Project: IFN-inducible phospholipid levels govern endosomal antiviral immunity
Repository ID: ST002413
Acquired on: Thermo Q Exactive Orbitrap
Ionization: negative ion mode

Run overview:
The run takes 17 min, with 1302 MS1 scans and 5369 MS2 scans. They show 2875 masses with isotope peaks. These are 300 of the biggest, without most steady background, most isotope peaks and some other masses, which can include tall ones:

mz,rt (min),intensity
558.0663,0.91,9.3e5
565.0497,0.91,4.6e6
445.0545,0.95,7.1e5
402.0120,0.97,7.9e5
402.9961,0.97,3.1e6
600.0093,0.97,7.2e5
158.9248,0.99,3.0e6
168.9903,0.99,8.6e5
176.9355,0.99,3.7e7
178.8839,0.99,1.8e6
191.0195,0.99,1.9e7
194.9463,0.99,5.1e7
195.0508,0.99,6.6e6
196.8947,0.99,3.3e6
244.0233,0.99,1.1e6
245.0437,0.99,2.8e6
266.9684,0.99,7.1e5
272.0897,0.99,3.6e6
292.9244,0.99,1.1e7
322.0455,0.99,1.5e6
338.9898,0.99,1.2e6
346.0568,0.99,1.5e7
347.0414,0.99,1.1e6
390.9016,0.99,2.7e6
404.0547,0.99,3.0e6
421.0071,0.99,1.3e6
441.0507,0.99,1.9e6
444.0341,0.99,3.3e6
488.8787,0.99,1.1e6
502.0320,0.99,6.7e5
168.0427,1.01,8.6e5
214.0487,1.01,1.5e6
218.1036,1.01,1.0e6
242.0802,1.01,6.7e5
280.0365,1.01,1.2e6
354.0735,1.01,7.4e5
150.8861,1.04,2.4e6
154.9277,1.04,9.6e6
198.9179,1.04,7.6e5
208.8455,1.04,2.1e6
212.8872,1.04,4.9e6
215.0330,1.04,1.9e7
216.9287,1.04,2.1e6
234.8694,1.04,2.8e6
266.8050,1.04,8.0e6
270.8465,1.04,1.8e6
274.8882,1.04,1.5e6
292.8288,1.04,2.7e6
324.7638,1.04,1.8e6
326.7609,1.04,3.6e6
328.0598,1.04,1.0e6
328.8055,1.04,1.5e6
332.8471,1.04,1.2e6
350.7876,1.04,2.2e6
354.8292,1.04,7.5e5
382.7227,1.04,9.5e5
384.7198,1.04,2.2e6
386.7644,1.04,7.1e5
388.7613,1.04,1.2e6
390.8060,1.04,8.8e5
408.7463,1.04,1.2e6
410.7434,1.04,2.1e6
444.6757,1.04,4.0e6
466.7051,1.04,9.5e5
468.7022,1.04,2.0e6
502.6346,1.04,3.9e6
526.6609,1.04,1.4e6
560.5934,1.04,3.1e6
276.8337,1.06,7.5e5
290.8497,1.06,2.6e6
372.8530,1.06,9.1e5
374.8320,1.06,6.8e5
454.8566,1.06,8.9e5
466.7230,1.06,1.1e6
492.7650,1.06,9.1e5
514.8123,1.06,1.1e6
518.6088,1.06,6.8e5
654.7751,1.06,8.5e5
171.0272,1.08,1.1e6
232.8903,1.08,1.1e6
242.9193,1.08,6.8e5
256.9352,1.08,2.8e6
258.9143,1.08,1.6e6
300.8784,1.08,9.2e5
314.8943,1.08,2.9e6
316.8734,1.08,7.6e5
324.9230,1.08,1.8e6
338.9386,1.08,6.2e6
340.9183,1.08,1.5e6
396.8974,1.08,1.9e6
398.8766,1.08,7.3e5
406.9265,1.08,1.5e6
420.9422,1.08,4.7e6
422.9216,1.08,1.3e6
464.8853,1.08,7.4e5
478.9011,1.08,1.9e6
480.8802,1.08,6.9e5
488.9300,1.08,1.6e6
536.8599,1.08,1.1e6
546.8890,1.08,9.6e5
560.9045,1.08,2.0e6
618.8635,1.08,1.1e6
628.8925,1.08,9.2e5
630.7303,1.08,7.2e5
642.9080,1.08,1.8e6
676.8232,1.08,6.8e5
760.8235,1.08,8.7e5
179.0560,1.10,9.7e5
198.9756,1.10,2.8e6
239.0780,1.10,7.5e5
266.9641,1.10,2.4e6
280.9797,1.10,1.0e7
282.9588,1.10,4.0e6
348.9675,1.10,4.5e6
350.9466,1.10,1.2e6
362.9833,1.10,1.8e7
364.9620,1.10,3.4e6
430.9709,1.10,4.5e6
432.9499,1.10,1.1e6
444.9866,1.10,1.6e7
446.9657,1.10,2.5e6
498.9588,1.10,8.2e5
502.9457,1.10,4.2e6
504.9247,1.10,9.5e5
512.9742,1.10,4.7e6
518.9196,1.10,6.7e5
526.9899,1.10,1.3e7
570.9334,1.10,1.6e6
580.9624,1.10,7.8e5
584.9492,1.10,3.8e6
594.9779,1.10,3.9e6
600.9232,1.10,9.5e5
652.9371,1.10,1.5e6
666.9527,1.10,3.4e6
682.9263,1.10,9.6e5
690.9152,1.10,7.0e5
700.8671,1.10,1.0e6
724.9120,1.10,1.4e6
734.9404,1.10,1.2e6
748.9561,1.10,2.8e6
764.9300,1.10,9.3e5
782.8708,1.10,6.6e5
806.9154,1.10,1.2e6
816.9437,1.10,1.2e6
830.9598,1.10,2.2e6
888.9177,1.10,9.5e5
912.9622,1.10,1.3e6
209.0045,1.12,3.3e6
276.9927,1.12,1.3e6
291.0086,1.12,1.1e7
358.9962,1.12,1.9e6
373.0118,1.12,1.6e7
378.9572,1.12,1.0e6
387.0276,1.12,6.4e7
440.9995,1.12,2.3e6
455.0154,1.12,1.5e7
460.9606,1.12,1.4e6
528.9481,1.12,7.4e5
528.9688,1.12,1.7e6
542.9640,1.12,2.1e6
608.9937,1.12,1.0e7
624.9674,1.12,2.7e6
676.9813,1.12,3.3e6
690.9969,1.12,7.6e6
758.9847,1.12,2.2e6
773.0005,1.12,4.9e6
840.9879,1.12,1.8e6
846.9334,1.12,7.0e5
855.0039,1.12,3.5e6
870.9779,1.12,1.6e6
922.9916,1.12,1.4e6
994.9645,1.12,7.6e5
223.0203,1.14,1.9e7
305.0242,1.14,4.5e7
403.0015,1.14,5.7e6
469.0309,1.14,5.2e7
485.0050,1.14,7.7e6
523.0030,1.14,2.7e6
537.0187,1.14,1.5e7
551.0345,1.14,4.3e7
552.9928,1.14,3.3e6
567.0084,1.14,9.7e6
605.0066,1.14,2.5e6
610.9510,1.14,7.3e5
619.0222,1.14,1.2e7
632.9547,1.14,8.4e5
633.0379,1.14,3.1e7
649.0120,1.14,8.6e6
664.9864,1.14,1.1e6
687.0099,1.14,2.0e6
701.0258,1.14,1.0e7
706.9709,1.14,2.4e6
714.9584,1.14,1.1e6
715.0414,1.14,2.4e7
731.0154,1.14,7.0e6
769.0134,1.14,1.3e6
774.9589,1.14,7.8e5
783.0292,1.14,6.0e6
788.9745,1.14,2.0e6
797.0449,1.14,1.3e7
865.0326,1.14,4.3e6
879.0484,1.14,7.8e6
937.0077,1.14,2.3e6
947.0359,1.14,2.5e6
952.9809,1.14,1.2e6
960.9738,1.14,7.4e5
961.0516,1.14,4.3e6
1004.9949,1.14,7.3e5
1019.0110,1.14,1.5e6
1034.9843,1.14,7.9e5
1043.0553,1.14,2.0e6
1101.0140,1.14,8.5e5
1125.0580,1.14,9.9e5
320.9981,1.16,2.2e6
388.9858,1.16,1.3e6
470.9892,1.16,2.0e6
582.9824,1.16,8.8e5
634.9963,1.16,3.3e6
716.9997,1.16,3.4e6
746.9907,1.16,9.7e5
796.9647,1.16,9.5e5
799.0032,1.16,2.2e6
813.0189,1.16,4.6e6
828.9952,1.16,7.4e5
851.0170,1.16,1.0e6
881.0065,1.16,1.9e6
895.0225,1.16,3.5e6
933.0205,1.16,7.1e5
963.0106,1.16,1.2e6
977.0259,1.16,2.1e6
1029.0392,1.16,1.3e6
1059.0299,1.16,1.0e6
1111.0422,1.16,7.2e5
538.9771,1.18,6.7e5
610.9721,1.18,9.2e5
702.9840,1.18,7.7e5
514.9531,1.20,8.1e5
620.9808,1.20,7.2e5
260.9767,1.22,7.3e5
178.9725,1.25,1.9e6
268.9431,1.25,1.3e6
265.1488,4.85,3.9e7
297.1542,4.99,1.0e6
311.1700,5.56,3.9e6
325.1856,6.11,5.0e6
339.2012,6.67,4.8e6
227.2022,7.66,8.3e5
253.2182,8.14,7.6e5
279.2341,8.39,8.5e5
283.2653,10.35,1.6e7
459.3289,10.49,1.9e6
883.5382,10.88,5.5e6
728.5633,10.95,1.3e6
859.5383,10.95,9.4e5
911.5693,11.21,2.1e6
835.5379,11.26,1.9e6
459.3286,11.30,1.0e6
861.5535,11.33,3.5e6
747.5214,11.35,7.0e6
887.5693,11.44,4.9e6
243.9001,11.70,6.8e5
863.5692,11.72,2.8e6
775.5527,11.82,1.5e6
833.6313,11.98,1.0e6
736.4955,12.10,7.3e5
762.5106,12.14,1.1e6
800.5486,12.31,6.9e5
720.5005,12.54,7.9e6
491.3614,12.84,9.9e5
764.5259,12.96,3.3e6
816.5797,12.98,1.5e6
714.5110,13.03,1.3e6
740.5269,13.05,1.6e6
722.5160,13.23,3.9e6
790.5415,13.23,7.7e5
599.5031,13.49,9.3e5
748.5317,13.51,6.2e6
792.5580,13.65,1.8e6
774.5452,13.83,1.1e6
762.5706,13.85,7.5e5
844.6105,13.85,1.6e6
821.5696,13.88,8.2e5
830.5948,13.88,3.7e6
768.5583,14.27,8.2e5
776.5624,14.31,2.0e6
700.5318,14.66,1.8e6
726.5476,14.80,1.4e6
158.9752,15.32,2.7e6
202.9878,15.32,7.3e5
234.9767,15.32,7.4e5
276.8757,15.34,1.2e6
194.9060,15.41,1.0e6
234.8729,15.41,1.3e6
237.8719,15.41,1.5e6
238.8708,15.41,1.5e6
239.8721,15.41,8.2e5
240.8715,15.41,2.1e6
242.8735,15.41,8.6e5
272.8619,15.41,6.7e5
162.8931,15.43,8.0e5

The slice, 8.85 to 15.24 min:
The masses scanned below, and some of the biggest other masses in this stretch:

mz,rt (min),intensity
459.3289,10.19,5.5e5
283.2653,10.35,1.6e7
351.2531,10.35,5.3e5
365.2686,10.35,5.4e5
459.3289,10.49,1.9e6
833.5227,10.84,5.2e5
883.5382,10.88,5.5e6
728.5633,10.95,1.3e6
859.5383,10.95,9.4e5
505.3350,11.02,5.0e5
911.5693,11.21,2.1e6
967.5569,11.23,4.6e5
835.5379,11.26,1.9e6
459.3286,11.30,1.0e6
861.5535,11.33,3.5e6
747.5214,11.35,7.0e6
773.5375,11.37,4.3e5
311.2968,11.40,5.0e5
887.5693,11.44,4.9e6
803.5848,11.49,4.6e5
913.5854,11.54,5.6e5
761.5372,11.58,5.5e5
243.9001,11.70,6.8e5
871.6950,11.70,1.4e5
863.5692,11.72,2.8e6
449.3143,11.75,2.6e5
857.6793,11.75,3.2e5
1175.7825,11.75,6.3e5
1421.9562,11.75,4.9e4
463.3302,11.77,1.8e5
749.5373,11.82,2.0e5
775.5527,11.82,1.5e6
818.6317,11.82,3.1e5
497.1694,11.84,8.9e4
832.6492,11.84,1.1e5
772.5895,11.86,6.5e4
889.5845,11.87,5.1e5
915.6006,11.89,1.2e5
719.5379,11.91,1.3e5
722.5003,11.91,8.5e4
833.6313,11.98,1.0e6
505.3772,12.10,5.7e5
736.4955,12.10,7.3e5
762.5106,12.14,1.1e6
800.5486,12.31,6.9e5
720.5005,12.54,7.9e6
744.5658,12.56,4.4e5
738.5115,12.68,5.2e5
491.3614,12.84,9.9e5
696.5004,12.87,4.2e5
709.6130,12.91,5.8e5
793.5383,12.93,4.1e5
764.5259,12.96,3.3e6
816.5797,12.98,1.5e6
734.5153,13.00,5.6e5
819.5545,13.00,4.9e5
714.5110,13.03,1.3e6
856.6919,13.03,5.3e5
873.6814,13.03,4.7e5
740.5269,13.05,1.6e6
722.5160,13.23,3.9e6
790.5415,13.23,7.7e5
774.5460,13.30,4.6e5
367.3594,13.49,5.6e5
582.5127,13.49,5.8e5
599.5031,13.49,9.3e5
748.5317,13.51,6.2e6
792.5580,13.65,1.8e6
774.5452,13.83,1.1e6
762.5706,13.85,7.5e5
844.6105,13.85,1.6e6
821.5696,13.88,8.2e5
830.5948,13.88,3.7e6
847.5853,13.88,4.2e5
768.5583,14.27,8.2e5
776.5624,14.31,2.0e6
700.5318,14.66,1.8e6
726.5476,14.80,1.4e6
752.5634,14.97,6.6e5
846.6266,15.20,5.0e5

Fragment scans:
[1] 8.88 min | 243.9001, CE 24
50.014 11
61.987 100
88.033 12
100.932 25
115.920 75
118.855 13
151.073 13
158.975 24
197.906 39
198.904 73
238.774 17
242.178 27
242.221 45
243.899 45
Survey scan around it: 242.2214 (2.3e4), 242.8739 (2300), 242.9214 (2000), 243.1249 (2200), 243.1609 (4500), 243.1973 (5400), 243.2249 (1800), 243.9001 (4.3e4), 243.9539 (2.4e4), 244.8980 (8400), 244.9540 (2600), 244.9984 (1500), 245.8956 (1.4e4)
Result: Likely inorganic or metal-containing ion.

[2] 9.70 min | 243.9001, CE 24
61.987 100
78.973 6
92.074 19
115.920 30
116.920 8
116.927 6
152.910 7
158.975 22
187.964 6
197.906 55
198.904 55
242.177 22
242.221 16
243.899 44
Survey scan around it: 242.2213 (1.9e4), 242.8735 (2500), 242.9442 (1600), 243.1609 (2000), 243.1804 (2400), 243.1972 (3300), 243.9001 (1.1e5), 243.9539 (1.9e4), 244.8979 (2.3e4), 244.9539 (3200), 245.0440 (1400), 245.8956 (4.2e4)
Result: Likely inorganic or metal-containing ion.

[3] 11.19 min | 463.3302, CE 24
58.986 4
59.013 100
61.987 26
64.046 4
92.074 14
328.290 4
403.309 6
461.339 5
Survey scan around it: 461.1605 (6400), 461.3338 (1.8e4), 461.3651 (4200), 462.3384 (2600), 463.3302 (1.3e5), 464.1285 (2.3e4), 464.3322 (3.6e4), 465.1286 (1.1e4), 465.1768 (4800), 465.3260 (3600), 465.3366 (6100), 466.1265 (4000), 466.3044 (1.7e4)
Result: Ranked ion formulas (unconfirmed): C25H43N4O4-, score 0.10. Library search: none.

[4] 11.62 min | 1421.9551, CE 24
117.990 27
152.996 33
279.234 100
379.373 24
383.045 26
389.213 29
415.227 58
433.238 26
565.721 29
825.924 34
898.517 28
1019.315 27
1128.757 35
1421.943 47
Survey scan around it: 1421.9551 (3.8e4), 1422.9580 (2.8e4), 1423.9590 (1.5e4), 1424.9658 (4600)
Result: C79H139O17P2-; most likely C79H140O17P2 as [M-H]-. No structure assigned.
Assigned peaks:
  152.996: C3H6O5P-
  279.234: C18H31O2-
  389.213: C26H29O3-
  415.227: C21H36O6P-
  433.238: C21H38O7P-
  1128.757: C65H110O11P2-•
  1421.943: C79H139O17P2- (precursor)

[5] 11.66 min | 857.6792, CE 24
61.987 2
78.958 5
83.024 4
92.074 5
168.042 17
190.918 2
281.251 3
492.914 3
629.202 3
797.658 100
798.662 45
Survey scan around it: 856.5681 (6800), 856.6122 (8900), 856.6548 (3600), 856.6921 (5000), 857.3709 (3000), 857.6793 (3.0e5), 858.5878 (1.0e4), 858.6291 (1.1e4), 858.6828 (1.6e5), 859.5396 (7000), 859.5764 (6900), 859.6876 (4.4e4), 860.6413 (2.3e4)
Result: Fragments are those of a sphingomyelin. Mass fits SM 42:2;O2, C47H93N2O6P, as [M+HCOO]-. Sum composition; the individual chains are not resolved.
Assigned peaks:
  168.042: C4H11NO4P-
  797.658: C46H90N2O6P-

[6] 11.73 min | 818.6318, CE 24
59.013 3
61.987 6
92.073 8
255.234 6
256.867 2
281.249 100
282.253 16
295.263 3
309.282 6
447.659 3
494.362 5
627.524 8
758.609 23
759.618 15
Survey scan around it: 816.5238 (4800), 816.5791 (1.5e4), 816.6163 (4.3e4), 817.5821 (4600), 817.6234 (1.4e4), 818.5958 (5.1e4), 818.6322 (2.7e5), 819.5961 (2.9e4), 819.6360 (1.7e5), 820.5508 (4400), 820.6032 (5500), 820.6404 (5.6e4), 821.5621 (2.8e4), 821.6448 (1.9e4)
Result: C45H89NO9P-; most likely C44H88NO7P as [M+HCOO]-. No structure assigned. Class: Glycerophospholipids.
Assigned peaks:
  255.234: C16H31O2-
  281.249: C18H33O2-
  309.282: C20H37O2-
  494.362: C25H53NO6P-
  758.609: C43H85NO7P-

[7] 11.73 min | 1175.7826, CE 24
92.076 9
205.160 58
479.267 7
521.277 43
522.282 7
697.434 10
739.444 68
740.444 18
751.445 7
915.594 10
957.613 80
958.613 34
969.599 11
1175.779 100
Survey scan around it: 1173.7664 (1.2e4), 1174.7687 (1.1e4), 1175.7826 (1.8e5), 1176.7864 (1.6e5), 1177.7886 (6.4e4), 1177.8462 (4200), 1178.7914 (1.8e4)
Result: [M-H]- of C73H108O12. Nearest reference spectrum Antioxidant 1010, CC(C)(C)c1cc(CCC(=O)OCC(COC(=O)CCc2cc(C(C)(C)C)c(O)c(C(C)(C)C)c2)(COC(=O)CCc2cc(C(C)(C)C)c(O)c(C(C)(C)C)c2)COC(=O)CCc2cc(C(C)(C)C)c(O)c(C(C)(C)C)c2)cc(C(C)(C)C)c1O; the fit is partial, so an isomer is as likely.
Assigned peaks:
  205.160: C14H21O-
  697.434: C41H61O9-
  739.444: C43H63O10-
  751.445: C44H63O10-
  957.613: C58H85O11-
  1175.779: C73H107O12- (precursor)

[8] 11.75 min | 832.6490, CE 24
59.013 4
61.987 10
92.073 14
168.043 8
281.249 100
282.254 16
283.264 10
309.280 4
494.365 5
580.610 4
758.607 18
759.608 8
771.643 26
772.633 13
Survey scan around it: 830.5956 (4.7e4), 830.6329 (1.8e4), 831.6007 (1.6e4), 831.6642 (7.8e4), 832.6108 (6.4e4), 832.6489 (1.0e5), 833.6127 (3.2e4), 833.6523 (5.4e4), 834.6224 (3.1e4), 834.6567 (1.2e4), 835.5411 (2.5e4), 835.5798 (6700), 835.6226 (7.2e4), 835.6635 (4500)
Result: The ion is C46H91NO9P-.
Assigned peaks:
  92.073: C3H10NO2-
  168.043: C4H11NO4P-
  281.249: C18H33O2-
  283.264: C18H35O2-
  309.280: C20H37O2-
  758.607: C43H85NO7P-

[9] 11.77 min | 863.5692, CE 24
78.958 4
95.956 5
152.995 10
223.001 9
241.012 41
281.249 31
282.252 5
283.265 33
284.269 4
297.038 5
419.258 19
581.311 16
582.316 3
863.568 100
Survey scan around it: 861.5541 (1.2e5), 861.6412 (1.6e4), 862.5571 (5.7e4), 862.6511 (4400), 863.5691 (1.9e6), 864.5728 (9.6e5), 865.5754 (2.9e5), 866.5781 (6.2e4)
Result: Level 3: PI 18:0_18:1 | C45H85O13P | [M-H]-.
Assigned peaks:
  223.001: C6H8O7P-
  241.012: C6H10O8P-
  281.249: C18H33O2-
  283.265: C18H35O2-
  297.038: C9H14O9P-
  419.258: C21H40O6P-
  581.311: C27H50O11P-
  863.568: C45H84O13P- (precursor)

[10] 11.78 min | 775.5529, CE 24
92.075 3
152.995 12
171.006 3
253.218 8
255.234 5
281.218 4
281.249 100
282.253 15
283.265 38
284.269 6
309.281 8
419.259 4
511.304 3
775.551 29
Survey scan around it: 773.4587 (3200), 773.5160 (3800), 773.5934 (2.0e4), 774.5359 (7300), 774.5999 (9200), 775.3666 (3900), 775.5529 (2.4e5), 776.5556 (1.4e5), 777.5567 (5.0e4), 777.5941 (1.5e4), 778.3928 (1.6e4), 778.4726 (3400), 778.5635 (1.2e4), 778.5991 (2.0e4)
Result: Level 3: PG 18:0_18:1 | C42H81O10P | [M-H]-. Chain lengths come from the fragments; sn-positions and double-bond positions are open.
Assigned peaks:
  253.218: C16H29O2-
  255.234: C16H31O2-
  281.249: C18H33O2-
  283.265: C18H35O2-
  309.281: C20H37O2-
  775.551: C42H80O10P- (precursor)

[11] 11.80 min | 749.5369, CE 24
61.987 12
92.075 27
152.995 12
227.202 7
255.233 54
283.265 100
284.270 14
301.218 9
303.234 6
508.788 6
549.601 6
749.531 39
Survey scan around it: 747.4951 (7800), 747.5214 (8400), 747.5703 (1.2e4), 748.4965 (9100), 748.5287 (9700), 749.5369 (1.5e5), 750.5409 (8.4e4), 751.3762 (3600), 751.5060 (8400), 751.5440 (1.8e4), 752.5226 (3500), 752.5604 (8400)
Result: [M-H]- of PG 16:0_18:0, C40H79O10P (rule-based lipid annotation).
Assigned peaks:
  227.202: C14H27O2-
  255.233: C16H31O2-
  283.265: C18H35O2-
  301.218: C20H29O2-
  303.234: C20H31O2-
  549.601: C38H77O-
  749.531: C40H78O10P- (precursor)

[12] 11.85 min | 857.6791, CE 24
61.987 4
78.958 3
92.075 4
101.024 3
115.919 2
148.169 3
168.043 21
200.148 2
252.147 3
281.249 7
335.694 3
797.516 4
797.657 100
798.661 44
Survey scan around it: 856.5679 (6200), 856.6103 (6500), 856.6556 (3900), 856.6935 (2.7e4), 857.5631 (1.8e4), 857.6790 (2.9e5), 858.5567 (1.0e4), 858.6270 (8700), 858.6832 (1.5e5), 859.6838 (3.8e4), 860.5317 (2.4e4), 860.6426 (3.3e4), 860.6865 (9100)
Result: sphingomyelin; SM 42:2;O2; C47H93N2O6P; [M+HCOO]-. Only the total of carbons and double bonds is known.
Assigned peaks:
  168.043: C4H11NO4P-
  281.249: C18H33O2-
  797.657: C46H90N2O6P-

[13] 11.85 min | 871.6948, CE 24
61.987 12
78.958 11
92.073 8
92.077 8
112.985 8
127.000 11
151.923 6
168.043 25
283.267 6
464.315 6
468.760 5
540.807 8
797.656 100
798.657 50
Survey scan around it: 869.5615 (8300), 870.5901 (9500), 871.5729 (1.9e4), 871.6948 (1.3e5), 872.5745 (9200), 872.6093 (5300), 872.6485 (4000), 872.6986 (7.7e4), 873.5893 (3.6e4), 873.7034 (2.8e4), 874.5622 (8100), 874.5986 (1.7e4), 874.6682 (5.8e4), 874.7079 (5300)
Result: The ion is C49H96N2O8P-.
Assigned peaks:
  92.073: C3H10NO2-
  168.043: C4H11NO4P-
  464.315: C23H47NO6P-
  797.656: C46H90N2O6P-

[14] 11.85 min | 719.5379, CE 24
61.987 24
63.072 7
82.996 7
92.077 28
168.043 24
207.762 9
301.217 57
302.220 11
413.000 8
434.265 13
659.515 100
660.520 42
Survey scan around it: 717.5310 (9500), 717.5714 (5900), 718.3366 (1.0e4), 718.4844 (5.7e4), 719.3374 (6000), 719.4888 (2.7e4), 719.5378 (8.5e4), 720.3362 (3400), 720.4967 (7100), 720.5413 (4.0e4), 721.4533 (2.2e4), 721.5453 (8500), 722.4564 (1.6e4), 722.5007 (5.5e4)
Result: Lipid: SM 32:1;O2 (C37H75N2O6P, [M+HCOO]-). Only the total of carbons and double bonds is known.
Assigned peaks:
  168.043: C4H11NO4P-
  301.217: C20H29O2-
  659.515: C36H72N2O6P-

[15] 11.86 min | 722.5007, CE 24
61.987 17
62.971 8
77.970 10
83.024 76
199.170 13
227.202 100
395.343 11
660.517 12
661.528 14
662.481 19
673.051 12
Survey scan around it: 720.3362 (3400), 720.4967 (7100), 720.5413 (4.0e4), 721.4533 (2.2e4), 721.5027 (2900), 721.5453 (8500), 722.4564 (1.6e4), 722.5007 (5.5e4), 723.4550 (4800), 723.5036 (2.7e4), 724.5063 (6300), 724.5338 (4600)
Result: [M+HCOO]- of PC 14:0_14:0, C36H72NO8P (rule-based lipid annotation). The spectrum gives chain length, not branching or attachment site.
Assigned peaks:
  199.170: C12H23O2-
  227.202: C14H27O2-

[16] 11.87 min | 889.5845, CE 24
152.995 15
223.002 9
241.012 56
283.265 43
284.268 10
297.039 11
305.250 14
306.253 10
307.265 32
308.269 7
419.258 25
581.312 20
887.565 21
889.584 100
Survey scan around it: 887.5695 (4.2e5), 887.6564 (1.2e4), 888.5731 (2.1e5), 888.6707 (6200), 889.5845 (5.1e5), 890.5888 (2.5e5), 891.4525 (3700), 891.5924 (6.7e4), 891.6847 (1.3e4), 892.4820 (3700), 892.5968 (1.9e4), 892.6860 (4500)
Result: phosphatidylinositol; PI 18:0_20:2; C47H87O13P; [M-H]-. Chain lengths come from the fragments; sn-positions and double-bond positions are open.
Assigned peaks:
  223.002: C6H8O7P-
  241.012: C6H10O8P-
  283.265: C18H35O2-
  297.039: C9H14O9P-
  307.265: C20H35O2-
  419.258: C21H40O6P-
  581.312: C27H50O11P-
  889.584: C47H86O13P- (precursor)

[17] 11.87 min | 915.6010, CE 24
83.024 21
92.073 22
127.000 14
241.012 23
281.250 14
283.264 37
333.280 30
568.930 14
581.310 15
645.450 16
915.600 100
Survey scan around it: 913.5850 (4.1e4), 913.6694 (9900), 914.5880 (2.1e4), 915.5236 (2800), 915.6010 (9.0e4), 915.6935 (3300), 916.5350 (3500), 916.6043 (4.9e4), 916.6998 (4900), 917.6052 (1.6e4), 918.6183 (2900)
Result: phosphatidylinositol; PI 18:0_22:3; C49H89O13P; [M-H]-.
Assigned peaks:
  241.012: C6H10O8P-
  281.250: C18H33O2-
  283.264: C18H35O2-
  333.280: C22H37O2-
  581.310: C27H50O11P-
  645.450: C35H66O8P-
  915.600: C49H88O13P- (precursor)

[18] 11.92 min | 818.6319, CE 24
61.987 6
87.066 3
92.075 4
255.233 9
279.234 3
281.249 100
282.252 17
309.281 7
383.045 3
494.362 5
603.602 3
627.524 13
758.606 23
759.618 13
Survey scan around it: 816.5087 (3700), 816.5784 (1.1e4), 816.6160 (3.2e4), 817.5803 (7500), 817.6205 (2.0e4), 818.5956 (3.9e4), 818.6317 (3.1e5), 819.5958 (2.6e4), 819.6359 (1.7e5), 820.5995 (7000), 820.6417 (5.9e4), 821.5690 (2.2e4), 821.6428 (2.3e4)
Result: C45H89NO9P-; most likely C44H88NO7P as [M+HCOO]-. No structure assigned. Class: Glycerophospholipids.
Assigned peaks:
  255.233: C16H31O2-
  281.249: C18H33O2-
  309.281: C20H37O2-
  494.362: C25H53NO6P-

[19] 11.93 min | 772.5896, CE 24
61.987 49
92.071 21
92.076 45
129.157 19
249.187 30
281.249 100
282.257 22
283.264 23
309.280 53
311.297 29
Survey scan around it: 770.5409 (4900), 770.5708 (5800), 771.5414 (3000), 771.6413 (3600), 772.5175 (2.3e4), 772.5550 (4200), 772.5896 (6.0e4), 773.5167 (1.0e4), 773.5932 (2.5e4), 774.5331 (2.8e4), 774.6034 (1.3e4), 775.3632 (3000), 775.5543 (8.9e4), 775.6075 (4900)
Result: The ion is C43H83NO8P-.
Assigned peaks:
  92.071: C3H10NO2-
  249.187: C16H25O2-
  281.249: C18H33O2-
  309.280: C20H37O2-
  311.297: C20H39O2-

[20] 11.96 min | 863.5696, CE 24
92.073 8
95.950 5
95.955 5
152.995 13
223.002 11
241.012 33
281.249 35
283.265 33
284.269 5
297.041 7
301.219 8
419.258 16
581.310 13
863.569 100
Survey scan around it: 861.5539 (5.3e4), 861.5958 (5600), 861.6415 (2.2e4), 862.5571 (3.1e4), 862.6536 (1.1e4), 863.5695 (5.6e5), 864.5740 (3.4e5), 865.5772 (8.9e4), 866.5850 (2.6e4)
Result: PI 18:0_18:1, C45H85O13P, [M-H]-; phosphatidylinositol by its class-specific fragments.
Assigned peaks:
  152.995: C3H6O5P-
  223.002: C6H8O7P-
  241.012: C6H10O8P-
  281.249: C18H33O2-
  283.265: C18H35O2-
  297.041: C16H9O6-
  419.258: C21H40O6P-
  581.310: C27H50O11P-
  863.569: C45H84O13P- (precursor)

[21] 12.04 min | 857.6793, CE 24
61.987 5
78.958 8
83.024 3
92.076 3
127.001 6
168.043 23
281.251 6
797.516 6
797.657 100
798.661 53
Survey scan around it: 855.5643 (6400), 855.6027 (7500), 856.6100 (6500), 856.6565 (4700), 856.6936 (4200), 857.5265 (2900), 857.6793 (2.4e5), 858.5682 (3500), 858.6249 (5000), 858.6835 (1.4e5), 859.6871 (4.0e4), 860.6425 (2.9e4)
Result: Fragments are those of a sphingomyelin. Mass fits SM 42:2;O2, C47H93N2O6P, as [M+HCOO]-.
Assigned peaks:
  168.043: C4H11NO4P-
  797.657: C46H90N2O6P-

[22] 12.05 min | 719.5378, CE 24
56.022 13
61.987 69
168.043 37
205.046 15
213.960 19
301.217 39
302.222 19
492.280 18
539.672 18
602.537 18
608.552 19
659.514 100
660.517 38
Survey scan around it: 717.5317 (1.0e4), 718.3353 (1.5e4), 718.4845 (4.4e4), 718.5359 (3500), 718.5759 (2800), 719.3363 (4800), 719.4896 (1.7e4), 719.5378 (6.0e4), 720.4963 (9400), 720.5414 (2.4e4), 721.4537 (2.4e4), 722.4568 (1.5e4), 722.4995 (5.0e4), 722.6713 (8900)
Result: Lipid: SM 32:1;O2 (C37H75N2O6P, [M+HCOO]-). Sum composition; the individual chains are not resolved.
Assigned peaks:
  168.043: C4H11NO4P-
  301.217: C20H29O2-
  659.514: C36H72N2O6P-

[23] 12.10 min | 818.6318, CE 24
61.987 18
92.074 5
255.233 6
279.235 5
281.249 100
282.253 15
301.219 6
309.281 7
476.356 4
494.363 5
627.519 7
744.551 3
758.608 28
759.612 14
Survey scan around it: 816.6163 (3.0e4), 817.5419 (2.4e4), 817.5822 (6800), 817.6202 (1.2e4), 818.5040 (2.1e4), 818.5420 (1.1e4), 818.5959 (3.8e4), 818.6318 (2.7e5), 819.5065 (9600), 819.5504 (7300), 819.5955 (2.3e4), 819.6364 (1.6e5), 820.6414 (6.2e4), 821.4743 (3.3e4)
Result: The ion is C45H89NO9P-. Class: Glycerophospholipids.
Assigned peaks:
  255.233: C16H31O2-
  281.249: C18H33O2-
  301.219: C20H29O2-
  309.281: C20H37O2-
  494.363: C25H53NO6P-
  758.608: C43H85NO7P-

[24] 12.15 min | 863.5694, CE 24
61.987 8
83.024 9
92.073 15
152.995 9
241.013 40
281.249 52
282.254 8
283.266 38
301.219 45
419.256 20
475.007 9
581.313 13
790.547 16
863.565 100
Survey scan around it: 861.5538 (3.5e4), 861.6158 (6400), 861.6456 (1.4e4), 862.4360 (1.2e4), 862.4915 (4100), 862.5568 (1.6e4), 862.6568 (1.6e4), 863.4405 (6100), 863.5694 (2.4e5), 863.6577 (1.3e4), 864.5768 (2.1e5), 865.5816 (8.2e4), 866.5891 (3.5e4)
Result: Lipid: PI 18:0_18:1 (C45H85O13P, [M-H]-). Double-bond positions are not determined.
Assigned peaks:
  241.013: C6H10O8P-
  281.249: C18H33O2-
  283.266: C18H35O2-
  301.219: C20H29O2-
  863.565: C45H84O13P- (precursor)

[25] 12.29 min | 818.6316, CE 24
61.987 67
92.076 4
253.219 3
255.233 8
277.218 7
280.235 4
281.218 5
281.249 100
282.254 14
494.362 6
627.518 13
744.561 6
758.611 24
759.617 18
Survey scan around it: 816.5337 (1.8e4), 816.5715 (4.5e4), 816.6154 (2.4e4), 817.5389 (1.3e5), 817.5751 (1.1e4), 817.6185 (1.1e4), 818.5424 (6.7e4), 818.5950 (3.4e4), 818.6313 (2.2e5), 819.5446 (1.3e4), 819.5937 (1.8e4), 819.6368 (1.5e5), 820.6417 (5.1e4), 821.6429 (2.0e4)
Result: Ion formula probably C45H89NO9P-. This spectrum alone may not be enough to confirm it.
Assigned peaks:
  255.233: C16H31O2-
  277.218: C18H29O2-
  281.249: C18H33O2-
  494.362: C25H53NO6P-

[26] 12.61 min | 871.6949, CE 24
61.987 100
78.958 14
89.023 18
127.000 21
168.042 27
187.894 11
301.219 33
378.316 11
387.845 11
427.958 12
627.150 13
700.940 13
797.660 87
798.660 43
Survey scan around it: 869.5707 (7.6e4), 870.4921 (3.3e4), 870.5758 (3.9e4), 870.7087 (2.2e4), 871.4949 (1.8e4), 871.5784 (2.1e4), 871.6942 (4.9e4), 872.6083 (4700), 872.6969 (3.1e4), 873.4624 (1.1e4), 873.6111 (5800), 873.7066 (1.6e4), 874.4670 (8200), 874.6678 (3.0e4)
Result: The ion is C49H96N2O8P-.

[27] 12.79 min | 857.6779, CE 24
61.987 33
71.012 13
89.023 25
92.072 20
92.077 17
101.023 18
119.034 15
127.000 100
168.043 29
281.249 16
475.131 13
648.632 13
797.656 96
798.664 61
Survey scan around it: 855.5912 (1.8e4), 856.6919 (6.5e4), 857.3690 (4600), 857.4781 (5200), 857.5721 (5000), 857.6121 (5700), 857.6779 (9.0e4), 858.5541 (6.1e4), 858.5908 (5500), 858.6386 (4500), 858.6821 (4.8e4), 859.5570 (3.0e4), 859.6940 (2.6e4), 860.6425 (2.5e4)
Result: SM 42:2;O2, C47H93N2O6P, [M+HCOO]-; sphingomyelin by its class-specific fragments.
Assigned peaks:
  92.072: C3H10NO2-
  168.043: C4H11NO4P-
  281.249: C18H33O2-
  648.632: C42H82NO3-
  797.656: C46H90N2O6P-

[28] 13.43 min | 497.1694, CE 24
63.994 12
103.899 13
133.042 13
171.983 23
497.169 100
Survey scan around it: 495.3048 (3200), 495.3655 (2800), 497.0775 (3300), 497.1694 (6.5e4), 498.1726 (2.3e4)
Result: Ion formula probably C24H33O7S2-.

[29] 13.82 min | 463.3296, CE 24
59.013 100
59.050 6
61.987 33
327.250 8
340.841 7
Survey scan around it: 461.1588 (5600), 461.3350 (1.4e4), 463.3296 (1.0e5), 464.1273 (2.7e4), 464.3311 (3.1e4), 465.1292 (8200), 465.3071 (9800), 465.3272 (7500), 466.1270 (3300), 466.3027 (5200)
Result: Ion formula probably C24H47O8-.

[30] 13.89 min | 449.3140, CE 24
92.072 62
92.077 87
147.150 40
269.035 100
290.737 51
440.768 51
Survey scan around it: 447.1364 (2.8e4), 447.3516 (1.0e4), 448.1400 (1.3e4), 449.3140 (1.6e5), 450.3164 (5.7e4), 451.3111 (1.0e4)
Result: Ion formula probably C23H45O8-. May be an in-source fragment. Much of the strong signal is not assigned to this ion.

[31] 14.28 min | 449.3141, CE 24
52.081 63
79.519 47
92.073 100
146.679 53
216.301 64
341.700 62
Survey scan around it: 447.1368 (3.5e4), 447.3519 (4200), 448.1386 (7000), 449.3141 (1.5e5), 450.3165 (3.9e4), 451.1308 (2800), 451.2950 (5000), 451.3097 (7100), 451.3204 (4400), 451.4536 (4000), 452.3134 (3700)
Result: Ion formula probably C23H45O8-. May be an in-source fragment. Much of the strong signal is not assigned to this ion.

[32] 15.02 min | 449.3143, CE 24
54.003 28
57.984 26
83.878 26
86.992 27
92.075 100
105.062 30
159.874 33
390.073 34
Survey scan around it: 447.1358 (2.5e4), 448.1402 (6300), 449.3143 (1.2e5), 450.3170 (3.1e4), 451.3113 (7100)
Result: Ion formula probably C23H45O8-. May be an in-source fragment. Much of the strong signal is not assigned to this ion.

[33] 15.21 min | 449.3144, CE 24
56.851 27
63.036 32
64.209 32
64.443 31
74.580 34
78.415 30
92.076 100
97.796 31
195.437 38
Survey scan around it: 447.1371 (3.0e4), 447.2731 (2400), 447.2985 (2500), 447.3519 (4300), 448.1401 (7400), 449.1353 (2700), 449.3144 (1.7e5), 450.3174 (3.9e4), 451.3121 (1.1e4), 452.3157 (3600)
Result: Ion formula probably C23H45O8-. May be an in-source fragment. Much of the strong signal is not assigned to this ion.

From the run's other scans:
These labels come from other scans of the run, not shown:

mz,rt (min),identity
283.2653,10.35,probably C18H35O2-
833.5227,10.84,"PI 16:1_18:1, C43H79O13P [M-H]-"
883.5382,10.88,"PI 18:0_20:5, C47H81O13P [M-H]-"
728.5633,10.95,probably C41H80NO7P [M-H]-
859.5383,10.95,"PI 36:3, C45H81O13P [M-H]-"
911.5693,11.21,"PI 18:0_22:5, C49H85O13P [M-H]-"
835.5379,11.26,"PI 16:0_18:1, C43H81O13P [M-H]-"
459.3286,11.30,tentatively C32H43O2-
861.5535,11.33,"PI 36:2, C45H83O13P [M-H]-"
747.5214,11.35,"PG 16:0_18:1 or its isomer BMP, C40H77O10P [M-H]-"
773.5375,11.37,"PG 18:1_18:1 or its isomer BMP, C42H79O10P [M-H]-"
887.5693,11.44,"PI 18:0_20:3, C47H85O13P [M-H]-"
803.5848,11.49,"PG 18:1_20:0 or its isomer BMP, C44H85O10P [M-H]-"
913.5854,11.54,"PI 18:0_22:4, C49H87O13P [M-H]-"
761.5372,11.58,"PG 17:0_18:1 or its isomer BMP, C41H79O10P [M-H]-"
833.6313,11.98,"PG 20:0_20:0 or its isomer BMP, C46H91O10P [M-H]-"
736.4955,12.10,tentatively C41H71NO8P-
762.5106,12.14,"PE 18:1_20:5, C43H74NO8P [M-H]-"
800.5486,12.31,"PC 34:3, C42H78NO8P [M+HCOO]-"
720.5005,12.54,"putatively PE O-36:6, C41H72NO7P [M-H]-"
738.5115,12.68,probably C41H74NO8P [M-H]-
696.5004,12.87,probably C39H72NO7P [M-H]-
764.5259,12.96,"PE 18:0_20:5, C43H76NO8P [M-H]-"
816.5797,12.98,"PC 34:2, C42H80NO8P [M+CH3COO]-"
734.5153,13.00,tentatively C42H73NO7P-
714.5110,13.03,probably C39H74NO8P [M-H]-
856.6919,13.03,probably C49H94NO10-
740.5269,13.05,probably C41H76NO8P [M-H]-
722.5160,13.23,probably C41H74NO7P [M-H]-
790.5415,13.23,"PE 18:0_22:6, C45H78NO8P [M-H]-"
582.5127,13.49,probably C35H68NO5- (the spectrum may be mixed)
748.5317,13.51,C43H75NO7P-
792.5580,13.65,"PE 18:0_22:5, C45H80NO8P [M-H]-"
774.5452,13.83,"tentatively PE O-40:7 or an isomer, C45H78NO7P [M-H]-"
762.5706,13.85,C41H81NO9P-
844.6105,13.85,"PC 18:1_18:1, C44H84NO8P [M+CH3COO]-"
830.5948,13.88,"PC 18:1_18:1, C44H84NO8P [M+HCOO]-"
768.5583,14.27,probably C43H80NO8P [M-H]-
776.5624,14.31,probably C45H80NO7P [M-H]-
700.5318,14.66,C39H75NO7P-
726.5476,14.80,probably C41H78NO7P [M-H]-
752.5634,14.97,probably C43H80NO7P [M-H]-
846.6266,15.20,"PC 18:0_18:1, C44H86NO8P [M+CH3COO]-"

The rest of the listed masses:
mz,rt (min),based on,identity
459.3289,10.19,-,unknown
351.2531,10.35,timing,probably [M-H+HCOONa]- of the molecule that gives 283.2653 (C18H36O2)
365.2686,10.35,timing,probably [M-H+CH3COONa]- of the molecule that gives 283.2653 (C18H36O2)
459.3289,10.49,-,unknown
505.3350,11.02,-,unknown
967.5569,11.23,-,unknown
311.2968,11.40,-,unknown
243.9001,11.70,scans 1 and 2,probably an inorganic or metal-containing ion
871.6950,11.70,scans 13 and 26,C49H96N2O8P-
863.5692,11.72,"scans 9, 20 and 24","PI 18:0_18:1, C45H85O13P [M-H]-"
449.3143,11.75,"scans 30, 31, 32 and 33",tentatively C23H45O8- (the spectrum may be mixed)
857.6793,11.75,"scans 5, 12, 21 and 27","SM 42:2;O2, C47H93N2O6P [M+HCOO]-"
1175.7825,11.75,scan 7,"tentatively Antioxidant 1010 or an isomer, C73H108O12 [M-H]-, usually a lab contaminant"
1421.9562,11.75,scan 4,probably C79H140O17P2 [M-H]-
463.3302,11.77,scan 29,tentatively C24H47O8-
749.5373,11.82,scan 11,"PG 16:0_18:0 or its isomer BMP, C40H79O10P [M-H]-"
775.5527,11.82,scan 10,"PG 18:0_18:1 or its isomer BMP, C42H81O10P [M-H]-"
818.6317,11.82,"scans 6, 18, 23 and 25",probably C44H88NO7P [M+HCOO]-
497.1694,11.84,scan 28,tentatively C24H33O7S2-
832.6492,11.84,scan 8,C46H91NO9P-
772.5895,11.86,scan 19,C43H83NO8P-
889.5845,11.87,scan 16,"PI 18:0_20:2, C47H87O13P [M-H]-"
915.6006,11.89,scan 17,"PI 18:0_22:3, C49H89O13P [M-H]-"
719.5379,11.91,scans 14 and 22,"SM 32:1;O2, C37H75N2O6P [M+HCOO]-"
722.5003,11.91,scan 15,"PC 14:0_14:0, C36H72NO8P [M+HCOO]-"
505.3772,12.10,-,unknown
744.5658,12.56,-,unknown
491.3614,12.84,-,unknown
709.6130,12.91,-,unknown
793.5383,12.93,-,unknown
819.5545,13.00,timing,probably [M+NO3]- of the molecule that gives 816.5797 (PC 34:2)
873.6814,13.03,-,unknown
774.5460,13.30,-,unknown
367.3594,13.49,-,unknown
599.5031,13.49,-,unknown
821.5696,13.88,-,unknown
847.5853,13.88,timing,probably [M+NO3]- of the molecule that gives 830.5948 (PC 18:1_18:1)

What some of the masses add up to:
- At 10.35 min, 3 masses probably come from one molecule, C18H36O2: 283.2653 [M-H]-, 351.2531 [M-H+HCOONa]- and 365.2686 [M-H+CH3COONa]-.
- At 12.98 min, 2 masses probably come from one molecule, PC 34:2 (C42H80NO8P): 816.5797 [M+CH3COO]- and 819.5545 [M+NO3]-.
- At 13.88 min, 2 masses probably come from one molecule, PC 18:1_18:1 (C44H84NO8P): 830.5948 [M+HCOO]- and 847.5853 [M+NO3]-.